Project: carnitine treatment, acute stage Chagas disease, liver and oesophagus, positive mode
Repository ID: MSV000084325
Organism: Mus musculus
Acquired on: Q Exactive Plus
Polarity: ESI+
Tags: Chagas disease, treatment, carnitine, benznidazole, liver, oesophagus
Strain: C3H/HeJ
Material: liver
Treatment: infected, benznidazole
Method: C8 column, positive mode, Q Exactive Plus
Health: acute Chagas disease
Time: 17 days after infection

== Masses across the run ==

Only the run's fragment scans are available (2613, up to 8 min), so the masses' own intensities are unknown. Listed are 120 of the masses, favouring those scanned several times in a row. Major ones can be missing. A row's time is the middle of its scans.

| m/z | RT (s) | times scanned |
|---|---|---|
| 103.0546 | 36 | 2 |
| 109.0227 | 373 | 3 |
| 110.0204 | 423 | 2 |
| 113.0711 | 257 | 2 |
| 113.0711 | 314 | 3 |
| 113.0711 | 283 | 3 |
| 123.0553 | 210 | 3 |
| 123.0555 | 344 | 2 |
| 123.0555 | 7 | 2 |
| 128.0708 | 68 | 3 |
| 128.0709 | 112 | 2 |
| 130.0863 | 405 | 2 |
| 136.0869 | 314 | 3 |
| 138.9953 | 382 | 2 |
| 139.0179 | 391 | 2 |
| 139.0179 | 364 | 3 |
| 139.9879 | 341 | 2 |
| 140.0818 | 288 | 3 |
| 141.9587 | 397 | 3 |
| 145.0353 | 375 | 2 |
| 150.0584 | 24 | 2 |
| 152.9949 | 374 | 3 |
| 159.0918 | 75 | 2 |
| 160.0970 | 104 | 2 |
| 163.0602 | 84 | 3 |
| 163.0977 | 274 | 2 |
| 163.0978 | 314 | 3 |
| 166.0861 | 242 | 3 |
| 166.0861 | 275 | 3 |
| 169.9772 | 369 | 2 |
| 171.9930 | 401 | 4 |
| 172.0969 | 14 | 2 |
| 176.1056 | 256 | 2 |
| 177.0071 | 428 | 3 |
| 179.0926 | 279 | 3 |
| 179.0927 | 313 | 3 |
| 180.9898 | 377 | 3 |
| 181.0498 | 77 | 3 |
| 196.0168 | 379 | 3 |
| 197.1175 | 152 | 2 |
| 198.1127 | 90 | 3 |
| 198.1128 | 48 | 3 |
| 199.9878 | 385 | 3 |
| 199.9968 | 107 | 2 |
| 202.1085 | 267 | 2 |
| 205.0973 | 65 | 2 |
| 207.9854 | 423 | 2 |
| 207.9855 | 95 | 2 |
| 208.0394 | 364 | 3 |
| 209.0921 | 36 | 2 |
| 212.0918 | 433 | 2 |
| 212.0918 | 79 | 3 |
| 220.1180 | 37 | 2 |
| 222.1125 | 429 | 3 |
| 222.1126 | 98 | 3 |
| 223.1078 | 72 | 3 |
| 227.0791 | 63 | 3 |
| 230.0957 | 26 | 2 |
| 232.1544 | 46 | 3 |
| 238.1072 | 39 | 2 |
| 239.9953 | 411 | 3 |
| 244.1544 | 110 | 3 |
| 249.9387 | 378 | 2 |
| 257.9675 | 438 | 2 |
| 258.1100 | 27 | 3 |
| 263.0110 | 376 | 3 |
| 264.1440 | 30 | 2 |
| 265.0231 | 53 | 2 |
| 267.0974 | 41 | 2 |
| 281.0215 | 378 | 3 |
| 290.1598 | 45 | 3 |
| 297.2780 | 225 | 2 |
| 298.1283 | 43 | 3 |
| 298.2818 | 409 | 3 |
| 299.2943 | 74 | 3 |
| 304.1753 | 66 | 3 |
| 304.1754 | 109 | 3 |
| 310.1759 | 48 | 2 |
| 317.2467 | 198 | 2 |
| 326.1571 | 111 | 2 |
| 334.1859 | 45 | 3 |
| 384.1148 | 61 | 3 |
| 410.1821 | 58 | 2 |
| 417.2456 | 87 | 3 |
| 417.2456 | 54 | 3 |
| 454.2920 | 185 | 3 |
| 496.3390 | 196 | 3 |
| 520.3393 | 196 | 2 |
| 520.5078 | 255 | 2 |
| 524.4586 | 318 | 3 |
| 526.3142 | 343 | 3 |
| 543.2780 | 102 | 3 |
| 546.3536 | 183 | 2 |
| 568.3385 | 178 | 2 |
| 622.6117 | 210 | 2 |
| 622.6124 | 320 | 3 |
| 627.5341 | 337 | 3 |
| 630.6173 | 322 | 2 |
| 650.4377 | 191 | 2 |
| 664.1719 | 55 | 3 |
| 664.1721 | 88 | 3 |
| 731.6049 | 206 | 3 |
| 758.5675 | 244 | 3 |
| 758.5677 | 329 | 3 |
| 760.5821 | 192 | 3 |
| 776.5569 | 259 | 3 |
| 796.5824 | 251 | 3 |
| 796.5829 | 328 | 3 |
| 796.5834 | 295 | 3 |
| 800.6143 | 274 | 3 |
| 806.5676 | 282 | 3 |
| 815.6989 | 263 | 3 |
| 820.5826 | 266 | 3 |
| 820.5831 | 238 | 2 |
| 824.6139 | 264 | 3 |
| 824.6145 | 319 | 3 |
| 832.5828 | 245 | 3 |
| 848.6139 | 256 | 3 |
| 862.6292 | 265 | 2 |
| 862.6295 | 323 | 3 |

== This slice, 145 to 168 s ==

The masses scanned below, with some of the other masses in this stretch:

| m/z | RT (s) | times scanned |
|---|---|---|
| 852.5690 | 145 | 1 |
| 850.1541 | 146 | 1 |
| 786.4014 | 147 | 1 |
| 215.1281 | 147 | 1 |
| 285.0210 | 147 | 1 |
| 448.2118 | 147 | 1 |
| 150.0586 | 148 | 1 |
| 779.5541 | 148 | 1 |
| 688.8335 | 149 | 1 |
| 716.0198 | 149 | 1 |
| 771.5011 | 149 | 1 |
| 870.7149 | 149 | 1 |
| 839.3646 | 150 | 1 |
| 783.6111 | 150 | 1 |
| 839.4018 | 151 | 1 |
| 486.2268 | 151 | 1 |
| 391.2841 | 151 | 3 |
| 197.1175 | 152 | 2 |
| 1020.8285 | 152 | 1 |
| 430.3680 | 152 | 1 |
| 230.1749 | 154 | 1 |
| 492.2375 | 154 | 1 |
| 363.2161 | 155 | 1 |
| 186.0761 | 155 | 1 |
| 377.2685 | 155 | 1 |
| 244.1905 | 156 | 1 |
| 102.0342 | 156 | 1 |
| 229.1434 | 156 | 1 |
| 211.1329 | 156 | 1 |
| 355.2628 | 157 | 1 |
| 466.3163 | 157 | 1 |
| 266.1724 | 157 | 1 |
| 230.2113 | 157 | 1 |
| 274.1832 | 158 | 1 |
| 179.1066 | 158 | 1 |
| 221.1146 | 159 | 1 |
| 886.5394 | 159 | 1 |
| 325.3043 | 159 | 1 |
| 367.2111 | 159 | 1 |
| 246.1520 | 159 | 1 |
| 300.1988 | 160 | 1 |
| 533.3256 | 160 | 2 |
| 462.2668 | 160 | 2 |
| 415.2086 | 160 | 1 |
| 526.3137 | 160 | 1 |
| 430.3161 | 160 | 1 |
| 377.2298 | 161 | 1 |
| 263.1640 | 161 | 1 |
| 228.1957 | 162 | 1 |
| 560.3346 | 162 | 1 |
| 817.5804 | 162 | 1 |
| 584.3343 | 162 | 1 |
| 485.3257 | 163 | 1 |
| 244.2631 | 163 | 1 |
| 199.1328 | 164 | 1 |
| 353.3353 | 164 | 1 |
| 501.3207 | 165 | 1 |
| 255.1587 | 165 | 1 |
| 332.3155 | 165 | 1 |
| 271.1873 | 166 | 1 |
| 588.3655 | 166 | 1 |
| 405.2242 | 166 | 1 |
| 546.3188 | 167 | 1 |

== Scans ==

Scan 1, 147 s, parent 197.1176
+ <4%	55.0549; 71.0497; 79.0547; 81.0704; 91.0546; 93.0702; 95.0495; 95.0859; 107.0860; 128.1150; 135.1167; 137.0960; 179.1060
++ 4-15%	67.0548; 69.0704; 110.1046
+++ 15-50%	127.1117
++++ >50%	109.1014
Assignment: The ion is C11H17O3+.
Peak assignments: 67.0548 C5H7+; 69.0704 C5H9+; 109.1014 C8H13+ (C3H4O3 lost); 127.1117 C8H15O+ (C3H2O2 lost)

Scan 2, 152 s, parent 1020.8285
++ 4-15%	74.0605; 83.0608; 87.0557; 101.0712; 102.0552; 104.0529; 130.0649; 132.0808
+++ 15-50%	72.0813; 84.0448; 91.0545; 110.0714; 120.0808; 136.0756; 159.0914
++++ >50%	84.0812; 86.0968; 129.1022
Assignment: By mass alone: 159.0914 C10H11N2+, 132.0808 C9H10N+, 130.0649 C9H8N+, 120.0808 C8H10N+, 102.0552 C4H8NO2+, 101.0712 C4H9N2O+, 91.0545 C7H7+, 87.0557 C3H7N2O+, 86.0968 C5H12N+, 84.0812 C5H10N+, 84.0448 C4H6NO+, 83.0608 C4H7N2+, 74.0605 C3H8NO+, 72.0813 C4H10N+. Commonly read as 159.0914 (tryptophan immonium), 120.0808 (phenylalanine immonium), 91.0545 (benzyl or tropylium), though other structures fit. No confident formula. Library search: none.

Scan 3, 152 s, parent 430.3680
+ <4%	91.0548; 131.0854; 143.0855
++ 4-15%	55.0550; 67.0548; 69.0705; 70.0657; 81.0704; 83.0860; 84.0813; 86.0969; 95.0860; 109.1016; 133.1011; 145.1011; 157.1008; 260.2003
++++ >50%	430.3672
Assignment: C28H48NO2+ fits the precursor's mass; [M+H]+ of C28H47NO2. Structure not assigned.
Peak assignments: 55.0550 C4H7+; 67.0548 C5H7+; 69.0705 C5H9+; 70.0657 C4H8N+; 81.0704 C6H9+; 83.0860 C6H11+; 84.0813 C5H10N+; 86.0969 C5H12N+; 91.0548 C7H7+; 95.0860 C7H11+; 109.1016 C8H13+; 131.0854 C10H11+; 133.1011 C10H13+; 143.0855 C11H11+; 145.1011 C11H13+; 157.1008 C12H13+; 260.2003 C17H26NO+; 430.3672 C28H48NO2+ precursor

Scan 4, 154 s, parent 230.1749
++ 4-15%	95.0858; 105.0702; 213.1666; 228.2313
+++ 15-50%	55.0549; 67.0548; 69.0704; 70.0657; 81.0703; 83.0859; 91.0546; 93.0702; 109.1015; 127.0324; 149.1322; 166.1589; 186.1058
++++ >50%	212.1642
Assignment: C12H24NO3+; most likely C12H23NO3 as [M+H]+. No structure assigned.
Peak assignments: 55.0549 C4H7+; 67.0548 C5H7+; 69.0704 C5H9+; 70.0657 C4H8N+; 81.0703 C6H9+; 83.0859 C6H11+; 91.0546 C7H7+; 93.0702 C7H9+; 95.0858 C7H11+; 105.0702 C8H9+; 109.1015 C8H13+; 149.1322 C11H17+; 166.1589 C11H20N+ (CH2O2 + H2O lost); 212.1642 C12H22NO2+ (H2O lost)

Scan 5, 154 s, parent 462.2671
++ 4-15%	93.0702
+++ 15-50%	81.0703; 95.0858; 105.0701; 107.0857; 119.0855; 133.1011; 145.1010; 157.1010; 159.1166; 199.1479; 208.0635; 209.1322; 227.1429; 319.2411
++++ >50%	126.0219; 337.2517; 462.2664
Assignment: Level 3: related to the [M+H-2H2O]+ ion of Taurocholic acid, CC(CCC(=O)NCCS(=O)(=O)O)C1CCC2C3C(O)CC4CC(O)CCC4(C)C3CC(O)C12C, with -H2O (-18.0106 Da). Ion formula C26H40NO4S+. The formula is firmer than the structure.
Peak assignments: 81.0703 C6H9+; 93.0702 C7H9+; 95.0858 C7H11+; 105.0701 C8H9+; 107.0857 C8H11+; 119.0855 C9H11+; 126.0219 C2H8NO3S+; 133.1011 C10H13+; 145.1010 C11H13+; 157.1010 C12H13+; 159.1166 C12H15+; 199.1479 C15H19+; 208.0635 C7H14NO4S+; 209.1322 C16H17+; 319.2411 C24H31+; 337.2517 C24H33O+; 462.2664 C26H40NO4S+ precursor

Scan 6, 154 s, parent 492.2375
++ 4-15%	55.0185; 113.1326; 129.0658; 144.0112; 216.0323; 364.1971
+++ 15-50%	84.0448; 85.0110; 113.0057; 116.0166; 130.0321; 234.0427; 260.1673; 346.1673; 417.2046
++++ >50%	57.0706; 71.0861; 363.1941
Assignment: C21H38N3O8S+; most likely C21H37N3O8S as [M+H]+. No structure assigned. Likely class: Carboxylic acids and derivatives.
Ranked candidates for C21H37N3O8S [M+H]+: CCCCC(CC)COC(=O)CCSCC(NC(=O)CCC(N)C(=O)O)C(=O)NCC(=O)O (in silico) (0.13); CCCCCCCCOC(=O)CCSCC(NC(=O)CCC(N)C(=O)O)C(=O)NCC(=O)O (in silico) (0.04); not listed (0.83)
Peak assignments: 55.0185 C3H3O+; 57.0706 C4H9+; 71.0861 C5H11+; 84.0448 C4H6NO+; 85.0110 C4H5S+; 113.0057 C5H5OS+; 113.1326 C8H17+; 116.0166 C4H6NOS+; 129.0658 C5H9N2O2+; 130.0321 C5H8NOS+; 144.0112 C5H6NO2S+; 234.0427 C8H12NO5S+; 260.1673 C13H26NO2S+; 363.1941 C16H31N2O5S+; 417.2046 C19H33N2O6S+ (C2H5NO2 lost)

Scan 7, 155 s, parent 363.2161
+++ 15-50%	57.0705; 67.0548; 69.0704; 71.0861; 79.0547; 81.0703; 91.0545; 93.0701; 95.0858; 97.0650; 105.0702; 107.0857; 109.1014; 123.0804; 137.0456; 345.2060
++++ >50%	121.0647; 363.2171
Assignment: Losses from the precursor: H2O to 345.2060. By mass alone: 109.1014 C8H13+, 107.0857 C8H11+, 105.0702 C8H9+, 95.0858 C7H11+, 93.0701 C7H9+, 91.0545 C7H7+, 81.0703 C6H9+, 79.0547 C6H7+, 71.0861 C5H11+, 69.0704 C5H9+, 67.0548 C5H7+, 57.0705 C4H9+. Commonly read as 91.0545 (benzyl or tropylium), though other structures fit. No confident formula. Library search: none.

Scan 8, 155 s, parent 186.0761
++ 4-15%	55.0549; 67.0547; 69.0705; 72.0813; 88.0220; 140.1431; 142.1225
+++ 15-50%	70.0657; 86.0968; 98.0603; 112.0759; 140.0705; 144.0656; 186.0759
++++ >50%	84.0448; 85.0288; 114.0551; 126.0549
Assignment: The ion is C8H12NO4+.
Peak assignments: 55.0549 C4H7+; 67.0547 C5H7+; 69.0705 C5H9+; 70.0657 C4H8N+; 72.0813 C4H10N+; 84.0448 C4H6NO+; 85.0288 C4H5O2+; 86.0968 C5H12N+ (C3O4 lost); 98.0603 C5H8NO+ (C3H4O3 lost); 112.0759 C6H10NO+ (C2H2O3 lost); 114.0551 C5H8NO2+ (C3H4O2 lost); 126.0549 C6H8NO2+ (C2H4O2 lost); 140.0705 C7H10NO2+ (CH2O2 lost); 144.0656 C6H10NO3+ (C2H2O lost); 186.0759 C8H12NO4+ precursor

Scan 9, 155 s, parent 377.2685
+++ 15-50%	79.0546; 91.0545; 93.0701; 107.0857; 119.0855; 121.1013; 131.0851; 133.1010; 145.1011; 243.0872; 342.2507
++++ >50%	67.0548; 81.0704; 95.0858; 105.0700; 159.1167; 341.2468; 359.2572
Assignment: By mass alone: 159.1167 C12H15+, 145.1011 C11H13+, 133.1010 C10H13+, 131.0851 C10H11+, 121.1013 C9H13+, 119.0855 C9H11+, 107.0857 C8H11+, 105.0700 C8H9+, 95.0858 C7H11+, 93.0701 C7H9+, 91.0545 C7H7+, 81.0704 C6H9+, 79.0546 C6H7+, 67.0548 C5H7+. Commonly read as 91.0545 (benzyl or tropylium), though other structures fit. No confident formula. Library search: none.

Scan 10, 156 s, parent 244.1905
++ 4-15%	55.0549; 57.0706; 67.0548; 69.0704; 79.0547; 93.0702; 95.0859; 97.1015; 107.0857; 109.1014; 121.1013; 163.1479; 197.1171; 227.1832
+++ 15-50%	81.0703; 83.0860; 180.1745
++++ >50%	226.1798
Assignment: C13H26NO3+; most likely C13H25NO3 as [M+H]+. No structure assigned. Likely class: Fatty Acyls.
Ranked candidates for C13H25NO3 [M+H]+: 13-amino-13-oxotridecanoic acid, NC(=O)CCCCCCCCCCCC(=O)O (in silico) (0.21); not listed (0.79)
Peak assignments: 55.0549 C4H7+; 57.0706 C4H9+; 67.0548 C5H7+; 69.0704 C5H9+; 79.0547 C6H7+; 81.0703 C6H9+; 83.0860 C6H11+; 93.0702 C7H9+; 95.0859 C7H11+; 97.1015 C7H13+; 107.0857 C8H11+; 109.1014 C8H13+; 121.1013 C9H13+; 163.1479 C12H19+; 180.1745 C12H22N+ (CH2O2 + H2O lost); 226.1798 C13H24NO2+ (H2O lost)

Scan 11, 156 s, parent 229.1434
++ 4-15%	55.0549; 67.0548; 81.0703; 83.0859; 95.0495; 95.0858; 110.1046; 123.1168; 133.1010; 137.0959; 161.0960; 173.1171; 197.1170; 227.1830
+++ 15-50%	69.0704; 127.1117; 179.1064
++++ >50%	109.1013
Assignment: C12H21O4+; most likely C12H20O4 as [M+H]+. No structure assigned. Likely class: Keto acids and derivatives.
Peak assignments: 55.0549 C4H7+; 67.0548 C5H7+; 69.0704 C5H9+; 81.0703 C6H9+; 83.0859 C6H11+; 95.0495 C6H7O+; 95.0858 C7H11+; 109.1013 C8H13+; 123.1168 C9H15+; 127.1117 C8H15O+; 133.1010 C10H13+; 137.0959 C9H13O+ (C3H8O3 lost); 161.0960 C11H13O+; 173.1171 C9H17O3+ (C3H4O lost); 179.1064 C11H15O2+; 197.1170 C11H17O3+ (CH4O lost)

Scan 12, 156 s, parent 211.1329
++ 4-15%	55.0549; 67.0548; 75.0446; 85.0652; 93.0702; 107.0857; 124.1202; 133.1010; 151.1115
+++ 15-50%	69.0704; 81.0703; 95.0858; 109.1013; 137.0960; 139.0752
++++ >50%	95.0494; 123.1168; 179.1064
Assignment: Elutes with scan 11, and together they fit one molecule, C12H20O4, as [M+H]+ there and [M+H-H2O]+ here. That would make the ion C12H19O3+.
Peak assignments: 55.0549 C4H7+; 67.0548 C5H7+; 69.0704 C5H9+; 75.0446 C3H7O2+; 81.0703 C6H9+; 85.0652 C5H9O+; 93.0702 C7H9+; 95.0494 C6H7O+; 95.0858 C7H11+; 107.0857 C8H11+; 109.1013 C8H13+; 123.1168 C9H15+ (C3H4O3 lost); 133.1010 C10H13+ (C2H6O3 lost); 137.0960 C9H13O+ (C3H6O2 lost); 139.0752 C8H11O2+ (C4H8O lost); 151.1115 C10H15O+ (C2H4O2 lost); 179.1064 C11H15O2+ (CH4O lost)

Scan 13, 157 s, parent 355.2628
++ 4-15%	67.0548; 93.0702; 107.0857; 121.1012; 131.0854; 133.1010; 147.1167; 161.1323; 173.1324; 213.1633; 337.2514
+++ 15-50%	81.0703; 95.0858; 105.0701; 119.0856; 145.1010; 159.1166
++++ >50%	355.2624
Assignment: The ion is C24H35O2+. Likely class: Steroids and steroid derivatives.
Peak assignments: 67.0548 C5H7+; 81.0703 C6H9+; 93.0702 C7H9+; 95.0858 C7H11+; 105.0701 C8H9+; 107.0857 C8H11+; 119.0856 C9H11+; 121.1012 C9H13+; 131.0854 C10H11+; 133.1010 C10H13+; 145.1010 C11H13+; 147.1167 C11H15+; 159.1166 C12H15+; 161.1323 C12H17+; 173.1324 C13H17+; 213.1633 C16H21+; 337.2514 C24H33O+ (H2O lost); 355.2624 C24H35O2+ precursor

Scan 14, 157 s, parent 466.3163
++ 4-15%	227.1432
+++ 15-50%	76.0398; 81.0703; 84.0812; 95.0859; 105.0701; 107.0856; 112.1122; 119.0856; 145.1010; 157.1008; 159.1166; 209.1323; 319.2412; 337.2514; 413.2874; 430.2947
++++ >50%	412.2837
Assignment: glycocholic acid, C26H43NO6, [M+H]+, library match (level 2). SMILES CC(CCC(=O)NCC(=O)O)C1CCC2C3C(O)CC4CC(O)CCC4(C)C3CC(O)C12C.
Peak assignments: 76.0398 C2H6NO2+; 81.0703 C6H9+; 95.0859 C7H11+; 105.0701 C8H9+; 107.0856 C8H11+; 119.0856 C9H11+; 145.1010 C11H13+; 157.1008 C12H13+; 159.1166 C12H15+; 209.1323 C16H17+; 227.1432 C16H19O+; 319.2412 C24H31+; 337.2514 C24H33O+; 412.2837 C26H38NO3+ (3 H2O lost); 430.2947 C26H40NO4+ (2 H2O lost)

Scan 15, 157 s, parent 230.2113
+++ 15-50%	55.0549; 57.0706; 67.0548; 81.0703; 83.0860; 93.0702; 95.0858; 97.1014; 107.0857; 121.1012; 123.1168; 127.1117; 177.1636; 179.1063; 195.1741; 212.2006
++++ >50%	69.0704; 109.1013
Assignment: The ion is C13H28NO2+. Likely class: Fatty Acyls.
Peak assignments: 55.0549 C4H7+; 57.0706 C4H9+; 67.0548 C5H7+; 69.0704 C5H9+; 81.0703 C6H9+; 83.0860 C6H11+; 93.0702 C7H9+; 95.0858 C7H11+; 97.1014 C7H13+; 107.0857 C8H11+; 109.1013 C8H13+; 121.1012 C9H13+; 123.1168 C9H15+; 127.1117 C8H15O+; 177.1636 C13H21+ (2 H2O + NH3 lost); 195.1741 C13H23O+ (H2O + NH3 lost); 212.2006 C13H26NO+ (H2O lost)

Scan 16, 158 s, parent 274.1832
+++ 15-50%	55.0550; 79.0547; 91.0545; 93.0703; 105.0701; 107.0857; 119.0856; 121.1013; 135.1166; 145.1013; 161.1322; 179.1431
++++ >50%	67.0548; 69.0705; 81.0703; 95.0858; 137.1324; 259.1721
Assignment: Ion formula probably C14H28NO2S+.
Peak assignments: 55.0550 C4H7+; 67.0548 C5H7+; 69.0705 C5H9+; 79.0547 C6H7+; 81.0703 C6H9+; 91.0545 C7H7+; 93.0703 C7H9+; 95.0858 C7H11+; 105.0701 C8H9+; 107.0857 C8H11+; 119.0856 C9H11+; 121.1013 C9H13+; 135.1166 C10H15+; 137.1324 C10H17+; 145.1013 C11H13+; 161.1322 C12H17+; 179.1431 C12H19O+

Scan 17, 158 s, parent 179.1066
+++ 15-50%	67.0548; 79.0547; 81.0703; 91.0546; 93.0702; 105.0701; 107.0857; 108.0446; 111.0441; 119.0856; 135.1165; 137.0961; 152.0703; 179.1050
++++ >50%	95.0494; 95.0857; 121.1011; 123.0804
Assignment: The ion is best explained as C11H15O2+.
Peak assignments: 67.0548 C5H7+; 79.0547 C6H7+; 81.0703 C6H9+ (C5H6O2 lost); 91.0546 C7H7+ (C4H8O2 lost); 93.0702 C7H9+ (C4H6O2 lost); 95.0494 C6H7O+ (C5H8O lost); 95.0857 C7H11+ (C4H4O2 lost); 105.0701 C8H9+ (C3H6O2 lost); 107.0857 C8H11+ (C3H4O2 lost); 111.0441 C6H7O2+ (C5H8 lost); 119.0856 C9H11+ (C2H4O2 lost); 121.1011 C9H13+ (C2H2O2 lost); 123.0804 C8H11O+ (C3H4O lost); 135.1165 C10H15+ (CO2 lost); 137.0961 C9H13O+ (C2H2O lost); 179.1050 C11H15O2+ precursor

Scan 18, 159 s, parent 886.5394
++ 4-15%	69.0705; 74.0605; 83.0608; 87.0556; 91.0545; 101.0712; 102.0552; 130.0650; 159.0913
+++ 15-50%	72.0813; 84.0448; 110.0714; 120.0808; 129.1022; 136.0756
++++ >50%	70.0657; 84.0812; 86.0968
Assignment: By mass alone: 159.0913 C10H11N2+, 130.0650 C9H8N+, 120.0808 C8H10N+, 110.0714 C5H8N3+, 102.0552 C4H8NO2+, 101.0712 C4H9N2O+, 91.0545 C7H7+, 87.0556 C3H7N2O+, 86.0968 C5H12N+, 84.0812 C5H10N+, 84.0448 C4H6NO+, 83.0608 C4H7N2+, 74.0605 C3H8NO+, 72.0813 C4H10N+, 70.0657 C4H8N+. Commonly read as 120.0808 (phenylalanine immonium), 110.0714 (histidine immonium), 86.0968 (leucine or isoleucine immonium), though other structures fit. No confident formula. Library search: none.

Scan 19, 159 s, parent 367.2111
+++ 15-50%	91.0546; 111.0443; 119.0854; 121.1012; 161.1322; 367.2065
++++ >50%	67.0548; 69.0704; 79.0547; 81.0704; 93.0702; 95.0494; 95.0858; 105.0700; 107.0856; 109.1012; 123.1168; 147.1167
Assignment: Precursor ion composition C20H31O6+; no structure assigned.
Peak assignments: 67.0548 C5H7+; 69.0704 C5H9+; 79.0547 C6H7+; 81.0704 C6H9+; 91.0546 C7H7+; 93.0702 C7H9+; 95.0494 C6H7O+; 95.0858 C7H11+; 105.0700 C8H9+; 107.0856 C8H11+; 109.1012 C8H13+; 111.0443 C6H7O2+; 119.0854 C9H11+; 121.1012 C9H13+; 123.1168 C9H15+; 147.1167 C11H15+; 161.1322 C12H17+

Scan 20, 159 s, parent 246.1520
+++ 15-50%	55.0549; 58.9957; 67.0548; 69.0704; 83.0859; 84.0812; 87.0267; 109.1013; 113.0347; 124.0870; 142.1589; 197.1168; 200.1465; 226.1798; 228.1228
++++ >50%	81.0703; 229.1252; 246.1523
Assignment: C12H24NO2S+; most likely C12H23NO2S as [M+H]+. No structure assigned.
Ranked candidates for C12H23NO2S [M+H]+: 2-octyl-1,3-thiazolidine-4-carboxylic acid, CCCCCCCCC1NC(C(=O)O)CS1 (0.51); 2-heptyl-2-methyl-1,3-thiazolidine-4-carboxylic acid, CCCCCCCC1(C)NC(C(=O)O)CS1 (0.04); not listed (0.45)
Peak assignments: 55.0549 C4H7+; 58.9957 C2H3S+; 67.0548 C5H7+; 69.0704 C5H9+; 81.0703 C6H9+; 83.0859 C6H11+; 84.0812 C5H10N+; 87.0267 C4H7S+; 109.1013 C8H13+; 142.1589 C9H20N+; 200.1465 C11H22NS+ (CH2O2 lost); 229.1252 C12H21O2S+ (NH3 lost); 246.1523 C12H24NO2S+ precursor

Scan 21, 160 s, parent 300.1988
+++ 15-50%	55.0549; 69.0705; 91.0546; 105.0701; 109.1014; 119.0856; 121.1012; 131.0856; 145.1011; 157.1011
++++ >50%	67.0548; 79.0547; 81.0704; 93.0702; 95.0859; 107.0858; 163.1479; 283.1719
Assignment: The ion is C16H30NO2S+.
Peak assignments: 55.0549 C4H7+; 67.0548 C5H7+; 69.0705 C5H9+; 79.0547 C6H7+; 81.0704 C6H9+; 91.0546 C7H7+; 93.0702 C7H9+; 95.0859 C7H11+; 105.0701 C8H9+; 107.0858 C8H11+; 109.1014 C8H13+; 119.0856 C9H11+; 121.1012 C9H13+; 131.0856 C10H11+; 145.1011 C11H13+; 157.1011 C12H13+; 163.1479 C12H19+; 283.1719 C16H27O2S+ (NH3 lost)

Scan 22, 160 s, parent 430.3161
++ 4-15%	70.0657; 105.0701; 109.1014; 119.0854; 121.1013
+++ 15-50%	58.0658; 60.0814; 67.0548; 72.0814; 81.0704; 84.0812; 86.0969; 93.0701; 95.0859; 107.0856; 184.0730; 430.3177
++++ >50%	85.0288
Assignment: [M+H]+ of CAR 16:1;O2, C23H43NO6 (rule-based lipid annotation).
Peak assignments: 58.0658 C3H8N+; 60.0814 C3H10N+; 67.0548 C5H7+; 70.0657 C4H8N+; 72.0814 C4H10N+; 81.0704 C6H9+; 84.0812 C5H10N+; 85.0288 C4H5O2+; 86.0969 C5H12N+; 93.0701 C7H9+; 95.0859 C7H11+; 105.0701 C8H9+; 107.0856 C8H11+; 109.1014 C8H13+; 119.0854 C9H11+; 121.1013 C9H13+; 430.3177 C23H44NO6+ precursor

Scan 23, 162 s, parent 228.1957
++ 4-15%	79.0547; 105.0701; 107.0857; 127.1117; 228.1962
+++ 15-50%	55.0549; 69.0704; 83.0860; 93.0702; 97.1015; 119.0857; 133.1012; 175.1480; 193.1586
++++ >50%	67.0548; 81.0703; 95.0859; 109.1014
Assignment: The ion is C13H26NO2+.
Peak assignments: 55.0549 C4H7+; 67.0548 C5H7+; 69.0704 C5H9+; 79.0547 C6H7+; 81.0703 C6H9+; 83.0860 C6H11+; 93.0702 C7H9+; 95.0859 C7H11+; 97.1015 C7H13+; 105.0701 C8H9+; 107.0857 C8H11+; 109.1014 C8H13+; 119.0857 C9H11+; 127.1117 C8H15O+; 133.1012 C10H13+; 175.1480 C13H19+ (2 H2O + NH3 lost); 193.1586 C13H21O+ (H2O + NH3 lost); 228.1962 C13H26NO2+ precursor

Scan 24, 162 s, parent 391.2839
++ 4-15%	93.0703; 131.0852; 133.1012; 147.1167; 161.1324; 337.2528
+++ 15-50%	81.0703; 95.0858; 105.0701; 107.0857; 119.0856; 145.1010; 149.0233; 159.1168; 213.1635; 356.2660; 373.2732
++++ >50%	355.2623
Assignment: The ion is C24H39O4+. Likely class: Steroids and steroid derivatives.
Ranked candidates for C24H38O4 [M+H]+: CC(CCC(=O)O)C1CCC2C3CC(=O)C4CC(O)CCC4(C)C3CCC12C (0.11); 3beta-Hydroxy-11-oxo-5beta-cholan-24-oic Acid, CC(CCC(=O)O)C1CCC2C3CCC4CC(O)CCC4(C)C3C(=O)CC12C (0.06); 3beta,7beta-Dihydroxychol-5-en-24-oic Acid, CC(CCC(=O)O)C1CCC2C3C(O)C=C4CC(O)CCC4(C)C3CCC12C (0.06); 3alpha,12beta-Dihydroxy-5beta-chol-9(11)-en-24-oic Acid, CC(CCC(=O)O)C1CCC2C3CCC4CC(O)CCC4(C)C3=CC(O)C12C (0.05); CC(CCC(=O)O)C1CCC2C3C4OC4C4CC(O)CCC4(C)C3CCC12C (0.03); not listed (0.69)
Peak assignments: 81.0703 C6H9+; 93.0703 C7H9+; 95.0858 C7H11+; 105.0701 C8H9+; 107.0857 C8H11+; 119.0856 C9H11+; 131.0852 C10H11+; 133.1012 C10H13+; 145.1010 C11H13+; 147.1167 C11H15+; 149.0233 C8H5O3+; 159.1168 C12H15+; 161.1324 C12H17+; 213.1635 C16H21+; 337.2528 C24H33O+ (3 H2O lost); 355.2623 C24H35O2+ (2 H2O lost); 373.2732 C24H37O3+ (H2O lost)

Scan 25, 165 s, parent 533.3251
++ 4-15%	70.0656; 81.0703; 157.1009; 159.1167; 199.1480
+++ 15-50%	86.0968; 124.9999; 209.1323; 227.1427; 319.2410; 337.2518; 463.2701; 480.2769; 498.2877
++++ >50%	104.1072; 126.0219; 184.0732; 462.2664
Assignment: Formula C26H45NO7S, ion [M+NH4]+. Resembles Taurocholic acid (CC(CCC(=O)NCCS(=O)(=O)O)C1CCC2C3C(O)CC4CC(O)CCC4(C)C3CC(O)C12C) but not peak for peak; possibly an isomer.
Peak assignments: 81.0703 C6H9+; 126.0219 C2H8NO3S+; 157.1009 C12H13+; 159.1167 C12H15+; 199.1480 C15H19+; 227.1427 C16H19O+; 462.2664 C26H40NO4S+; 480.2769 C26H42NO5S+ (2 H2O + NH3 lost); 498.2877 C26H44NO6S+ (H2O + NH3 lost)

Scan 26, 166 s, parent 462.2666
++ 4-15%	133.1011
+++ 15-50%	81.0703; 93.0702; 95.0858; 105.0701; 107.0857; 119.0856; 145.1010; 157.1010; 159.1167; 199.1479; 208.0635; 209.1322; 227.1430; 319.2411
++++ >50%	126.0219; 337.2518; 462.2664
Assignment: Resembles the [M+H-2H2O]+ spectrum of Taurocholic acid (CC(CCC(=O)NCCS(=O)(=O)O)C1CCC2C3C(O)CC4CC(O)CCC4(C)C3CC(O)C12C, m/z 480.2778); the precursor differs by -H2O. That gives C26H40NO4S+. Treat the relationship as a lead only.
Peak assignments: 81.0703 C6H9+; 93.0702 C7H9+; 95.0858 C7H11+; 105.0701 C8H9+; 107.0857 C8H11+; 119.0856 C9H11+; 126.0219 C2H8NO3S+; 133.1011 C10H13+; 145.1010 C11H13+; 157.1010 C12H13+; 159.1167 C12H15+; 199.1479 C15H19+; 208.0635 C7H14NO4S+; 209.1322 C16H17+; 319.2411 C24H31+; 337.2518 C24H33O+; 462.2664 C26H40NO4S+ precursor

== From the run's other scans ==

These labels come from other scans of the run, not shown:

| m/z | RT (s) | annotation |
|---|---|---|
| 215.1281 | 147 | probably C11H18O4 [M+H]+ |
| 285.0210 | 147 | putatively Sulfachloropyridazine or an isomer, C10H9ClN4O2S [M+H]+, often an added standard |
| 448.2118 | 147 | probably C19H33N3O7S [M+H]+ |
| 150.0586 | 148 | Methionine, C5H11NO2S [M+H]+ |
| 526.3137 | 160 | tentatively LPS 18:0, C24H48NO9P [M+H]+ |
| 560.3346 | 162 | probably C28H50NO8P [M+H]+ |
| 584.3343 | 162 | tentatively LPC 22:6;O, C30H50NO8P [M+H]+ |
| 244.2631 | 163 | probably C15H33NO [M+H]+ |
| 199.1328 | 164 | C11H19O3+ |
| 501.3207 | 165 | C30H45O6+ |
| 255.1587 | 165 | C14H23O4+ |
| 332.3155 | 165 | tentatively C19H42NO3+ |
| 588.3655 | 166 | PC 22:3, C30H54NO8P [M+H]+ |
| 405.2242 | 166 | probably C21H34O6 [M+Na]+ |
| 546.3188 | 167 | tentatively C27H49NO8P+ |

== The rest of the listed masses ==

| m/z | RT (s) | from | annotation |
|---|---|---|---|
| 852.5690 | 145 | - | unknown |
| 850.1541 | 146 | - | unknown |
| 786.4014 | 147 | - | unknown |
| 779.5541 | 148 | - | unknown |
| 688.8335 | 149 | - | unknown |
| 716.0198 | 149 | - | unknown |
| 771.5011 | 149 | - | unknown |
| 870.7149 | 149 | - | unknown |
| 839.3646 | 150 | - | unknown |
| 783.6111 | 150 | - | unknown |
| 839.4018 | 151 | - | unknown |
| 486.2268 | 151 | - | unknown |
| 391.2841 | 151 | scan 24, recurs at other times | C24H39O4+ (perhaps background, or a peak's tail) |
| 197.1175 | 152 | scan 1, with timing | probably [M+H-H2O]+ of the molecule that gives 215.1281 (C11H18O4) |
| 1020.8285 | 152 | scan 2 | unknown |
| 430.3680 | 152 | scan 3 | probably C28H47NO2 [M+H]+ |
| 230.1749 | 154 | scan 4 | probably C12H23NO3 [M+H]+ |
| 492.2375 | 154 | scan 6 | probably C21H37N3O8S [M+H]+ |
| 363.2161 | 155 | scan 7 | unknown |
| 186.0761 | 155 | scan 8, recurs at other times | C8H12NO4+ (perhaps background, or a peak's tail) |
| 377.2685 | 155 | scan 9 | unknown |
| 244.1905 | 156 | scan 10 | probably C13H25NO3 [M+H]+ |
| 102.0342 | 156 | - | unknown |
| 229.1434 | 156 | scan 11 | probably C12H20O4 [M+H]+ |
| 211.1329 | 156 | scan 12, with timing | probably [M+H-H2O]+ of the molecule that gives 229.1434 (C12H20O4) |
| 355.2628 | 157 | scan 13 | C24H35O2+ |
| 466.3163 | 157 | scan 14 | putatively glycocholic acid, C26H43NO6 [M+H]+ |
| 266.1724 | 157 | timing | probably [M+Na]+ of the molecule that gives 244.1905 (C13H25NO3) |
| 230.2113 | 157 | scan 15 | C13H28NO2+ |
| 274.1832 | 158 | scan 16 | tentatively C14H28NO2S+ |
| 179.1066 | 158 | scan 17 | C11H15O2+ |
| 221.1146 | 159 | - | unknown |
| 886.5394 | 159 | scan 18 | unknown |
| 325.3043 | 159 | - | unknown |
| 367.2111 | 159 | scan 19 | C20H31O6+ |
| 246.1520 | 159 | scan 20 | probably C12H23NO2S [M+H]+ |
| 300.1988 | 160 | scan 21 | C16H30NO2S+ |
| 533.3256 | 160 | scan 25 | tentatively Taurocholic acid or an isomer, C26H45NO7S [M+NH4]+ |
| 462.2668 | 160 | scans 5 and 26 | C26H40NO4S+ |
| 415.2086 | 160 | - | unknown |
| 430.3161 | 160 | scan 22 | CAR 16:1;O2, C23H43NO6 [M+H]+ |
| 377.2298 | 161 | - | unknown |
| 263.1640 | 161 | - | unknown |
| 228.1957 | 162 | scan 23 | C13H26NO2+ |
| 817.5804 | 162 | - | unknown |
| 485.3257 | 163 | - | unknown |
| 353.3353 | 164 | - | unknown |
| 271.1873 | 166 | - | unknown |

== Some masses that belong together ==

- At 147 s, 2 masses probably come from one molecule, C11H18O4: 215.1281 [M+H]+ and 197.1175 [M+H-H2O]+.
- At 156 s, 2 masses probably come from one molecule, C13H25NO3: 244.1905 [M+H]+ and 266.1724 [M+Na]+.
- At 156 s, 2 masses probably come from one molecule, C12H20O4: 229.1434 [M+H]+ and 211.1329 [M+H-H2O]+.